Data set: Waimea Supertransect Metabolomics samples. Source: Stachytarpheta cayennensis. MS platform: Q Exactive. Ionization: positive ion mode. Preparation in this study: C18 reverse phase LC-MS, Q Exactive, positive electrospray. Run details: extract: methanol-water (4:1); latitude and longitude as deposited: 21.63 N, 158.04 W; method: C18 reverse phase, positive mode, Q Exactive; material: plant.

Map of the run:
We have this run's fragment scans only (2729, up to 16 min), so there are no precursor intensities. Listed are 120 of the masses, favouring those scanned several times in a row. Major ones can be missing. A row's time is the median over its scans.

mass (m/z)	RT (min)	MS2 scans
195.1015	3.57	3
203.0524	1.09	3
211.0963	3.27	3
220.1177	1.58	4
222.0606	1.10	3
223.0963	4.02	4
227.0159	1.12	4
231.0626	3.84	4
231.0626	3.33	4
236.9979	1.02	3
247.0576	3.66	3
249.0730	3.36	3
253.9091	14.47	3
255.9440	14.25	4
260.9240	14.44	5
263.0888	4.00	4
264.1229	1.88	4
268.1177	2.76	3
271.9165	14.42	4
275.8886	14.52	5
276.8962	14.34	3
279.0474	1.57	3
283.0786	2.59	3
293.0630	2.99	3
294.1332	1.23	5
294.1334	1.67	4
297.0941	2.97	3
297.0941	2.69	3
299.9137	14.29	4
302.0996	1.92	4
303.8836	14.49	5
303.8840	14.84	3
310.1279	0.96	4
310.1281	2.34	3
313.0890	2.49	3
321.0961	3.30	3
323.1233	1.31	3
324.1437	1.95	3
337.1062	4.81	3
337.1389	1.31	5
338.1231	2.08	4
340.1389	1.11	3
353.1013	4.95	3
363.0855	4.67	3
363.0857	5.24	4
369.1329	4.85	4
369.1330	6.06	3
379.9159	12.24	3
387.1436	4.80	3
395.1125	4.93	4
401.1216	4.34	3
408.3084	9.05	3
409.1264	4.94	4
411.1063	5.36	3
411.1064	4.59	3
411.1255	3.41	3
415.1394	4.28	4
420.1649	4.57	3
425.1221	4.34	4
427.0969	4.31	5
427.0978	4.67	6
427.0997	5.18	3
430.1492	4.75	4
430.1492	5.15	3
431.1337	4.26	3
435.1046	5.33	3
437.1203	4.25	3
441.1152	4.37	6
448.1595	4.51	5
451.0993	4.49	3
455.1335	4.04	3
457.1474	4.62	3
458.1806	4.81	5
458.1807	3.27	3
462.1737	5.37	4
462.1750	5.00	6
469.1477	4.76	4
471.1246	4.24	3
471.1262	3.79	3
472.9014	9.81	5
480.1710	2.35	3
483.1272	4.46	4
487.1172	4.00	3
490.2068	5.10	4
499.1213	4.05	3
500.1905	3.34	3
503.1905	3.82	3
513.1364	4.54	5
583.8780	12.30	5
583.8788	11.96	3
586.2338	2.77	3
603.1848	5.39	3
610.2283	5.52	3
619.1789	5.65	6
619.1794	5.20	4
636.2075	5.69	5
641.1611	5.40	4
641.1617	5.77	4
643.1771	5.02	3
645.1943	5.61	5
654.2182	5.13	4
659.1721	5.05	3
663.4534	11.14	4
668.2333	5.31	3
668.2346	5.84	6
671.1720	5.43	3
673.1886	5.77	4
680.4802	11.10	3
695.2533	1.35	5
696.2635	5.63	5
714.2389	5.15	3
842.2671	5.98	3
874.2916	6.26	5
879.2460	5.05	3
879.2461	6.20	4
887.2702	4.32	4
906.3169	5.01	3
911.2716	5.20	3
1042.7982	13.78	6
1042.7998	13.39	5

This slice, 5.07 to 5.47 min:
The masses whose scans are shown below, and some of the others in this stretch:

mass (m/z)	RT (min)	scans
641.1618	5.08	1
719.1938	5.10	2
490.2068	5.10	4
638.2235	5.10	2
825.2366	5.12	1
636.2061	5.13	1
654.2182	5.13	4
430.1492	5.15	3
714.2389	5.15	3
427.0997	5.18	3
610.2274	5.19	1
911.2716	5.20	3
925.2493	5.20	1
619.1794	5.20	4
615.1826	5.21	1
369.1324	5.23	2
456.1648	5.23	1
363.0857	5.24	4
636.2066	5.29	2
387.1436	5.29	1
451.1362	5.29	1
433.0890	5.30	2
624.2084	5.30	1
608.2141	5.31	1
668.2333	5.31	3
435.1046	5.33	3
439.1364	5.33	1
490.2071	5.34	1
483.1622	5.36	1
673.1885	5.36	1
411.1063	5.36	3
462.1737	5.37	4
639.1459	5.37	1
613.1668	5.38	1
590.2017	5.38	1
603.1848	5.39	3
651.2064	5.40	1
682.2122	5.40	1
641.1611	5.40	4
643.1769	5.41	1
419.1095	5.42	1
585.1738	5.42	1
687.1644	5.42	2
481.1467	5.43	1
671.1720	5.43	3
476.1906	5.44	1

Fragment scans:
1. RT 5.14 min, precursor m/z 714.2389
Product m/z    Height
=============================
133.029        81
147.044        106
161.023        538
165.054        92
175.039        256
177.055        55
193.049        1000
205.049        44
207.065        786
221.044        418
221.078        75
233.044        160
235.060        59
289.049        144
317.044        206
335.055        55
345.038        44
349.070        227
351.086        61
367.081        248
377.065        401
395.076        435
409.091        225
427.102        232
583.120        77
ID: C35H40NO15+; most likely C35H36O15 as [M+NH4]+. No structure assigned.
Annotated peaks:
  427.102 C22H19O9+
  395.076 C21H15O8+
  367.081 C20H15O7+
  335.055 C19H11O6+
  235.060 C12H11O5+
  221.044 C11H9O5+
  207.065 C11H11O4+
  205.049 C11H9O4+
  193.049 C10H9O4+
  177.055 C10H9O3+
  175.039 C10H7O3+
  165.054 C9H9O3+
  161.023 C9H5O3+
  147.044 C9H7O2+
  133.029 C8H5O2+

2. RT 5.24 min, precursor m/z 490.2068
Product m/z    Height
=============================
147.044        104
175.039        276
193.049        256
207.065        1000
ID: Tentative composition C25H32NO9+.
Annotated peaks:
  207.065 C11H11O4+
  193.049 C10H9O4+
  175.039 C10H7O3+
  147.044 C9H7O2+

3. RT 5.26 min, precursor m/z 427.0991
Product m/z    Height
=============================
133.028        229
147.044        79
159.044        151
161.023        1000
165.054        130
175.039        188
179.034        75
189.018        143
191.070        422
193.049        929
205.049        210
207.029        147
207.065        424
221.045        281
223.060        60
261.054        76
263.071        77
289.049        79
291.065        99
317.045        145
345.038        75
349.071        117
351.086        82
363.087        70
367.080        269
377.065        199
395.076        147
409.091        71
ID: Candidate ion formulas, none certain: C20H20NaO9+, score 0.30.

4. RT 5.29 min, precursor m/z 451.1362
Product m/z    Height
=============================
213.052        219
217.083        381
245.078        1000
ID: C23H24NaO8+; most likely C23H24O8 as [M+Na]+. No structure assigned.
Annotated peaks:
  245.078 C12H14NaO4+
  217.083 C11H14NaO3+
  213.052 C11H10NaO3+

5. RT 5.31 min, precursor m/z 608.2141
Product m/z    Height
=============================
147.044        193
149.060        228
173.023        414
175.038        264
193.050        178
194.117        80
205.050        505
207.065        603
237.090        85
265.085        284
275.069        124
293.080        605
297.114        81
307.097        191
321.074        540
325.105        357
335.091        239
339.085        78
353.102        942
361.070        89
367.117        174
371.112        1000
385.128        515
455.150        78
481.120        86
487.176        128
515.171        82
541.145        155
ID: C32H34NO11+; most likely C32H30O11 as [M+NH4]+. No structure assigned.
Annotated peaks:
  515.171 C30H27O8+ (loss of C2H7NO3)
  487.176 C29H27O7+
  455.150 C28H23O6+
  385.128 C21H21O7+
  371.112 C20H19O7+
  361.070 C21H13O6+
  335.091 C20H15O5+
  307.097 C19H15O4+
  297.114 C18H17O4+
  207.065 C11H11O4+
  205.050 C11H9O4+
  194.117 C11H16NO2+
  193.050 C10H9O4+
  175.038 C10H7O3+
  149.060 C9H9O2+
  147.044 C9H7O2+

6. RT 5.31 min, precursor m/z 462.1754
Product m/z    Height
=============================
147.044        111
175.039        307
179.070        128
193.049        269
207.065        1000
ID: Tentative composition C23H28NO9+.
Annotated peaks:
  207.065 C11H11O4+
  193.049 C10H9O4+
  179.070 C10H11O3+
  175.039 C10H7O3+
  147.044 C9H7O2+

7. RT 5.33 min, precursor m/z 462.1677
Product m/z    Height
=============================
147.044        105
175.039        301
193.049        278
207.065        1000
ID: Candidate ion formulas, none certain: C23H29NO7P+, score 0.70; C24H29ClNO6+, score 0.15. Top candidate: [M+H]+ of C23H28NO7P. If C23H29NO7P+: peaks explained: 207.065 C11H11O4+, 193.049 C10H9O4+, 175.039 C10H7O3+, 147.044 C9H7O2+.

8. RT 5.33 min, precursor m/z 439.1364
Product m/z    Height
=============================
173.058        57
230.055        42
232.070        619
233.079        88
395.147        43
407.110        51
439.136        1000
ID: The ion is C22H24NaO8+.
Annotated peaks:
  439.136 C22H24NaO8+ (precursor)
  407.110 C21H20NaO7+ (loss of CH4O)
  395.147 C21H24NaO6+ (loss of CO2)
  233.079 C11H14NaO4+
  232.070 C11H13NaO4+•
  173.058 C9H10NaO2+

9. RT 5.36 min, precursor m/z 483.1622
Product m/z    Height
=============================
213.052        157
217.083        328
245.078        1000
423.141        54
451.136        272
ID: Tentative composition C24H28NaO9+.
Ranked candidates for C24H28O9 [M+Na]+:
  COC(=O)C=CC1=CC2C(=O)C(OC)(OC)C1C(C(=O)OC)C2c1ccc(OC)c(OC)c1, p=0.36
  other, p=0.64
Annotated peaks:
  423.141 C22H24NaO7+ (loss of C2H4O2)
  245.078 C12H14NaO4+
  217.083 C11H14NaO3+
  213.052 C11H10NaO3+

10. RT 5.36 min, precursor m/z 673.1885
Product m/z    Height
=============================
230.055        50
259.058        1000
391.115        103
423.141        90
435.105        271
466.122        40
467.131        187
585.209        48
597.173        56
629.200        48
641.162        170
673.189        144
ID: Tentative composition C34H34NaO13+.
Annotated peaks:
  673.189 C34H34NaO13+ (precursor)
  641.162 C33H30NaO12+ (loss of CH4O)
  629.200 C33H34NaO11+ (loss of CO2)
  597.173 C32H30NaO10+ (loss of C2H4O3)
  585.209 C32H34NaO9+ (loss of C2O4)
  467.131 C23H24NaO9+
  435.105 C22H20NaO8+
  423.141 C22H24NaO7+
  391.115 C21H20NaO6+
  259.058 C12H12NaO5+

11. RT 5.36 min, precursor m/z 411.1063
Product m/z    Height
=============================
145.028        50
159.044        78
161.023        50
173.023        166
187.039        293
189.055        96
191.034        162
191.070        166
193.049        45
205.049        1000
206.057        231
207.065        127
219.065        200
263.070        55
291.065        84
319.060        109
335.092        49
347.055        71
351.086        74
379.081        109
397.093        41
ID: Tentative composition C22H19O8+.
Annotated peaks:
  397.093 C21H17O8+ (loss of CH2)
  379.081 C21H15O7+ (loss of CH4O)
  351.086 C20H15O6+ (loss of C2H4O2)
  335.092 C20H15O5+ (loss of C2H4O3)
  319.060 C19H11O5+ (loss of C3H8O3)
  291.065 C18H11O4+
  263.070 C17H11O3+
  219.065 C12H11O4+
  207.065 C11H11O4+
  206.057 C11H10O4+•
  205.049 C11H9O4+
  193.049 C10H9O4+
  191.070 C11H11O3+
  191.034 C10H7O4+
  189.055 C11H9O3+
  187.039 C11H7O3+
  161.023 C9H5O3+
  159.044 C10H7O2+
  145.028 C9H5O2+

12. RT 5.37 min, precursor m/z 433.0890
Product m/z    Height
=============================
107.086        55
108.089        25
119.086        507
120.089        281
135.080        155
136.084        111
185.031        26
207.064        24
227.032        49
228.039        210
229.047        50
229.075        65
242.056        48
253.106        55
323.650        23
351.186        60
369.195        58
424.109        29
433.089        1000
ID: C22H18NaO8+; most likely C22H18O8 as [M+Na]+. No structure assigned.
Annotated peaks:
  433.089 C22H18NaO8+ (precursor)
  229.047 C11H10NaO4+
  228.039 C11H9NaO4+•
  227.032 C11H8NaO4+
  135.080 C9H11O+
  119.086 C9H11+
  107.086 C8H11+

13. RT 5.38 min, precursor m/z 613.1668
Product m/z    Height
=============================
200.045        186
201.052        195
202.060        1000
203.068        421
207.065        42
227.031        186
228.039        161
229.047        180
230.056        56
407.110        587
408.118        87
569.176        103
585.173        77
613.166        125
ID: Tentative composition C32H30NaO11+. Another ion of the same compound would help confirm this.
Annotated peaks:
  613.166 C32H30NaO11+ (precursor)
  585.173 C31H30NaO10+ (loss of CO)
  407.110 C21H20NaO7+
  229.047 C11H10NaO4+
  228.039 C11H9NaO4+•
  207.065 C11H11O4+
  203.068 C10H12NaO3+
  202.060 C10H11NaO3+•
  201.052 C10H10NaO3+
  200.045 C10H9NaO3+•

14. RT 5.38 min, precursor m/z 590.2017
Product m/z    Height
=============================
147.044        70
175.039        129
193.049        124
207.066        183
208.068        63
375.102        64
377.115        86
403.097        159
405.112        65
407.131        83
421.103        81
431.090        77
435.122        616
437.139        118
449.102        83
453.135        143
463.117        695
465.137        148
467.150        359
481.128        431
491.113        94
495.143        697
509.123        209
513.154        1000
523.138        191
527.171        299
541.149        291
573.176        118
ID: C32H32NO10+; most likely C32H28O10 as [M+NH4]+. No structure assigned.
Annotated peaks:
  573.176 C32H29O10+ (loss of NH3)
  541.149 C31H25O9+
  527.171 C31H27O8+ (loss of CH5NO2)
  513.154 C30H25O8+ (loss of C2H7NO2)
  509.123 C30H21O8+
  495.143 C30H23O7+
  491.113 C30H19O7+
  481.128 C29H21O7+
  467.150 C29H23O6+
  453.135 C28H21O6+
  437.139 C28H21O5+
  207.066 C11H11O4+
  193.049 C10H9O4+
  175.039 C10H7O3+
  147.044 C9H7O2+

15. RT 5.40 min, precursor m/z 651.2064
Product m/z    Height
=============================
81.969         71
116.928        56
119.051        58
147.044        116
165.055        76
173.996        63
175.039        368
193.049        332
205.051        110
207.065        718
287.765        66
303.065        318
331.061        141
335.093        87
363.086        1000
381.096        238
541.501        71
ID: C34H35O13+; most likely C34H34O13 as [M+H]+. No structure assigned. Another ion of the same compound would help confirm this.
Annotated peaks:
  335.093 C20H15O5+
  331.061 C20H11O5+
  303.065 C19H11O4+
  207.065 C11H11O4+
  205.051 C11H9O4+
  193.049 C10H9O4+
  175.039 C10H7O3+
  165.055 C9H9O3+
  147.044 C9H7O2+

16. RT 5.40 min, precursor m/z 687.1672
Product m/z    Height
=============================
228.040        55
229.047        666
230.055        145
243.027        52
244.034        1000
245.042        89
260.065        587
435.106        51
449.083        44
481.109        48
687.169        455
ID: C34H32NaO14+; most likely C34H32O14 as [M+Na]+. No structure assigned.
Annotated peaks:
  687.169 C34H32NaO14+ (precursor)
  481.109 C32H17O5+
  435.106 C22H20NaO8+
  260.065 C12H13NaO5+•
  245.042 C11H10NaO5+
  244.034 C11H9NaO5+•
  243.027 C11H8NaO5+
  230.055 C11H11NaO4+•
  229.047 C11H10NaO4+

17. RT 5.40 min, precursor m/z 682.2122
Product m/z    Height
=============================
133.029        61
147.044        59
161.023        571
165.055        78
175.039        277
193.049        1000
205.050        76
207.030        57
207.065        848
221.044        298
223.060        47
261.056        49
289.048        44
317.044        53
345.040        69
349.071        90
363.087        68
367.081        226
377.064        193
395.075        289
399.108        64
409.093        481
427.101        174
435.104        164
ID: C34H36NO14+; most likely C34H32O14 as [M+NH4]+. No structure assigned. Another ion of the same compound would help confirm this.
Annotated peaks:
  409.093 C22H17O8+
  399.108 C21H19O8+
  367.081 C20H15O7+
  363.087 C21H15O6+
  349.071 C20H13O6+
  261.056 C17H9O3+
  223.060 C11H11O5+
  221.044 C11H9O5+
  207.065 C11H11O4+
  207.030 C10H7O5+
  205.050 C11H9O4+
  193.049 C10H9O4+
  175.039 C10H7O3+
  165.055 C9H9O3+
  161.023 C9H5O3+
  147.044 C9H7O2+
  133.029 C8H5O2+

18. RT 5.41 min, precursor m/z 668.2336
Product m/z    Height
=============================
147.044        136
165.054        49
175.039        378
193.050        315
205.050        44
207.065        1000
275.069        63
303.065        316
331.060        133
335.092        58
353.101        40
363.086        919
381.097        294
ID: Elutes with scan 15, and the two masses fit one molecule, C34H34O13, as [M+H]+ there and [M+NH4]+ here. The ion is then C34H38NO13+.
Annotated peaks:
  381.097 C21H17O7+
  363.086 C21H15O6+
  335.092 C20H15O5+
  331.060 C20H11O5+
  303.065 C19H11O4+
  207.065 C11H11O4+
  205.050 C11H9O4+
  193.050 C10H9O4+
  175.039 C10H7O3+
  165.054 C9H9O3+
  147.044 C9H7O2+

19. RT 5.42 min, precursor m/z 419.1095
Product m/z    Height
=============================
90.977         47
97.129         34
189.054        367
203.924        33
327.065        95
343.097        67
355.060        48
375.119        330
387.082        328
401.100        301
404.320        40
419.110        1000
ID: C22H20NaO7+; most likely C22H20O7 as [M+Na]+. No structure assigned.
Annotated peaks:
  419.110 C22H20NaO7+ (precursor)
  401.100 C22H18NaO6+ (loss of H2O)
  343.097 C22H15O4+
  327.065 C21H11O4+
  189.054 C11H9O3+

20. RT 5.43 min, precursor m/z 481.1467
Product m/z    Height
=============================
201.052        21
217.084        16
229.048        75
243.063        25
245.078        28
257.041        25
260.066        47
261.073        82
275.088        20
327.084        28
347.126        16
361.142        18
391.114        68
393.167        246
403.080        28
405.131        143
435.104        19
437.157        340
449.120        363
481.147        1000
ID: C24H26NaO9+; most likely C24H26O9 as [M+Na]+. No structure assigned.
Annotated peaks:
  481.147 C24H26NaO9+ (precursor)
  449.120 C23H22NaO8+ (loss of CH4O)
  437.157 C23H26NaO7+ (loss of CO2)
  405.131 C22H22NaO6+ (loss of C2H4O3)
  361.142 C21H22NaO4+
  347.126 C20H20NaO4+
  327.084 C16H16NaO6+
  261.073 C12H14NaO5+
  260.066 C12H13NaO5+•
  243.063 C12H12NaO4+
  229.048 C11H10NaO4+
  217.084 C11H14NaO3+
  201.052 C10H10NaO3+

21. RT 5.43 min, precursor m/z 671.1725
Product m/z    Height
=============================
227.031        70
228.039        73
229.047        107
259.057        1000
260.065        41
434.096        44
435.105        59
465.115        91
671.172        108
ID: Tentative composition C34H32NaO13+.
Annotated peaks:
  671.172 C34H32NaO13+ (precursor)
  435.105 C22H20NaO8+
  259.057 C12H12NaO5+
  229.047 C11H10NaO4+
  227.031 C11H8NaO4+

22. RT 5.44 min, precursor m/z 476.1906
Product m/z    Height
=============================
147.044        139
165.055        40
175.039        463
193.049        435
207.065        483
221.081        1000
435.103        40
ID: Comes out with scan 20, and the two masses fit one molecule, C24H26O9, as [M+Na]+ there and [M+NH4]+ here. The ion is then C24H30NO9+.
Annotated peaks:
  221.081 C12H13O4+
  207.065 C11H11O4+
  193.049 C10H9O4+
  175.039 C10H7O3+
  165.055 C9H9O3+
  147.044 C9H7O2+

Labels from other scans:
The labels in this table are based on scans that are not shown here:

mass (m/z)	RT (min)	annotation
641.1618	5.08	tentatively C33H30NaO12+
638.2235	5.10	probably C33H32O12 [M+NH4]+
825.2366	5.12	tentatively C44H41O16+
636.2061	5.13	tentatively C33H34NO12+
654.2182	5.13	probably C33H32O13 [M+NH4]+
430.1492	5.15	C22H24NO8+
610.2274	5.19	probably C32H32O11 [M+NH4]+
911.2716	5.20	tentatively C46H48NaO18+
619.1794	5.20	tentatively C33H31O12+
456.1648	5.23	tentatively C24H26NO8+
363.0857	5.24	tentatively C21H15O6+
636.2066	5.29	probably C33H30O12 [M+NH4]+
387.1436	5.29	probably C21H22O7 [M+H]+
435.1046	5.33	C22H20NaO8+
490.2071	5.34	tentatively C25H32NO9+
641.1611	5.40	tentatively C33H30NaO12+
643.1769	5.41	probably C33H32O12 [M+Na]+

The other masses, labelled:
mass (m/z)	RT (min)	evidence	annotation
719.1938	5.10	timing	probably [M+Na]+ of the molecule that gives 714.2389 (C35H36O15)
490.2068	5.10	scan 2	tentatively C25H32NO9+
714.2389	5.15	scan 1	probably C35H36O15 [M+NH4]+
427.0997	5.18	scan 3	unknown
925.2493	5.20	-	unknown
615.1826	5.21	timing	probably [M+Na]+ of the molecule that gives 610.2274 (C32H32O11)
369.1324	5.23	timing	probably [M+H-H2O]+ of the molecule that gives 387.1436 (C21H22O7)
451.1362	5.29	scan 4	probably C23H24O8 [M+Na]+
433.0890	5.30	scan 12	probably C22H18O8 [M+Na]+
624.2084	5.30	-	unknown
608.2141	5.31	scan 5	probably C32H30O11 [M+NH4]+
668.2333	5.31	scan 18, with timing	probably [M+NH4]+ of the molecule that gives 651.2064 (C34H34O13)
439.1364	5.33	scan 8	C22H24NaO8+
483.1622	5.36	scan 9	tentatively C24H28NaO9+
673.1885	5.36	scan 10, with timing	probably [M+Na]+ of the molecule that gives 651.2064 (C34H34O13)
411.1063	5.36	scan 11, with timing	probably [M+H]+ of the molecule that gives 433.0890 (C22H18O8)
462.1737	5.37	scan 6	tentatively C23H28NO9+
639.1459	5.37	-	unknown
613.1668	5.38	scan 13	tentatively C32H30NaO11+
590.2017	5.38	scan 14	probably C32H28O10 [M+NH4]+
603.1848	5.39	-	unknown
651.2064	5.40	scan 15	probably C34H34O13 [M+H]+
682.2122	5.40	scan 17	probably C34H32O14 [M+NH4]+
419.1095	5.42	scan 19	probably C22H20O7 [M+Na]+
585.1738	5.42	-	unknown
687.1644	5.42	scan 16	probably C34H32O14 [M+Na]+
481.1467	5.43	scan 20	probably C24H26O9 [M+Na]+
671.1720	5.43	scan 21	tentatively C34H32NaO13+
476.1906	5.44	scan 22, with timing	probably [M+NH4]+ of the molecule that gives 481.1467 (C24H26O9)

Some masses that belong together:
- At 5.15 min, 2 masses probably come from one molecule, C35H36O15: 714.2389 [M+NH4]+ and 719.1938 [M+Na]+.
- At 5.19 min, 2 masses probably come from one molecule, C32H32O11: 610.2274 [M+NH4]+ and 615.1826 [M+Na]+.
- At 5.29 min, 2 masses probably come from one molecule, C21H22O7: 387.1436 [M+H]+ and 369.1324 [M+H-H2O]+.
- At 5.30 min, 2 masses probably come from one molecule, C22H18O8: 433.0890 [M+Na]+ and 411.1063 [M+H]+.
- At 5.40 min, 3 masses probably come from one molecule, C34H34O13: 651.2064 [M+H]+, 673.1885 [M+Na]+ and 668.2333 [M+NH4]+.
- At 5.43 min, 2 masses probably come from one molecule, C24H26O9: 481.1467 [M+Na]+ and 476.1906 [M+NH4]+.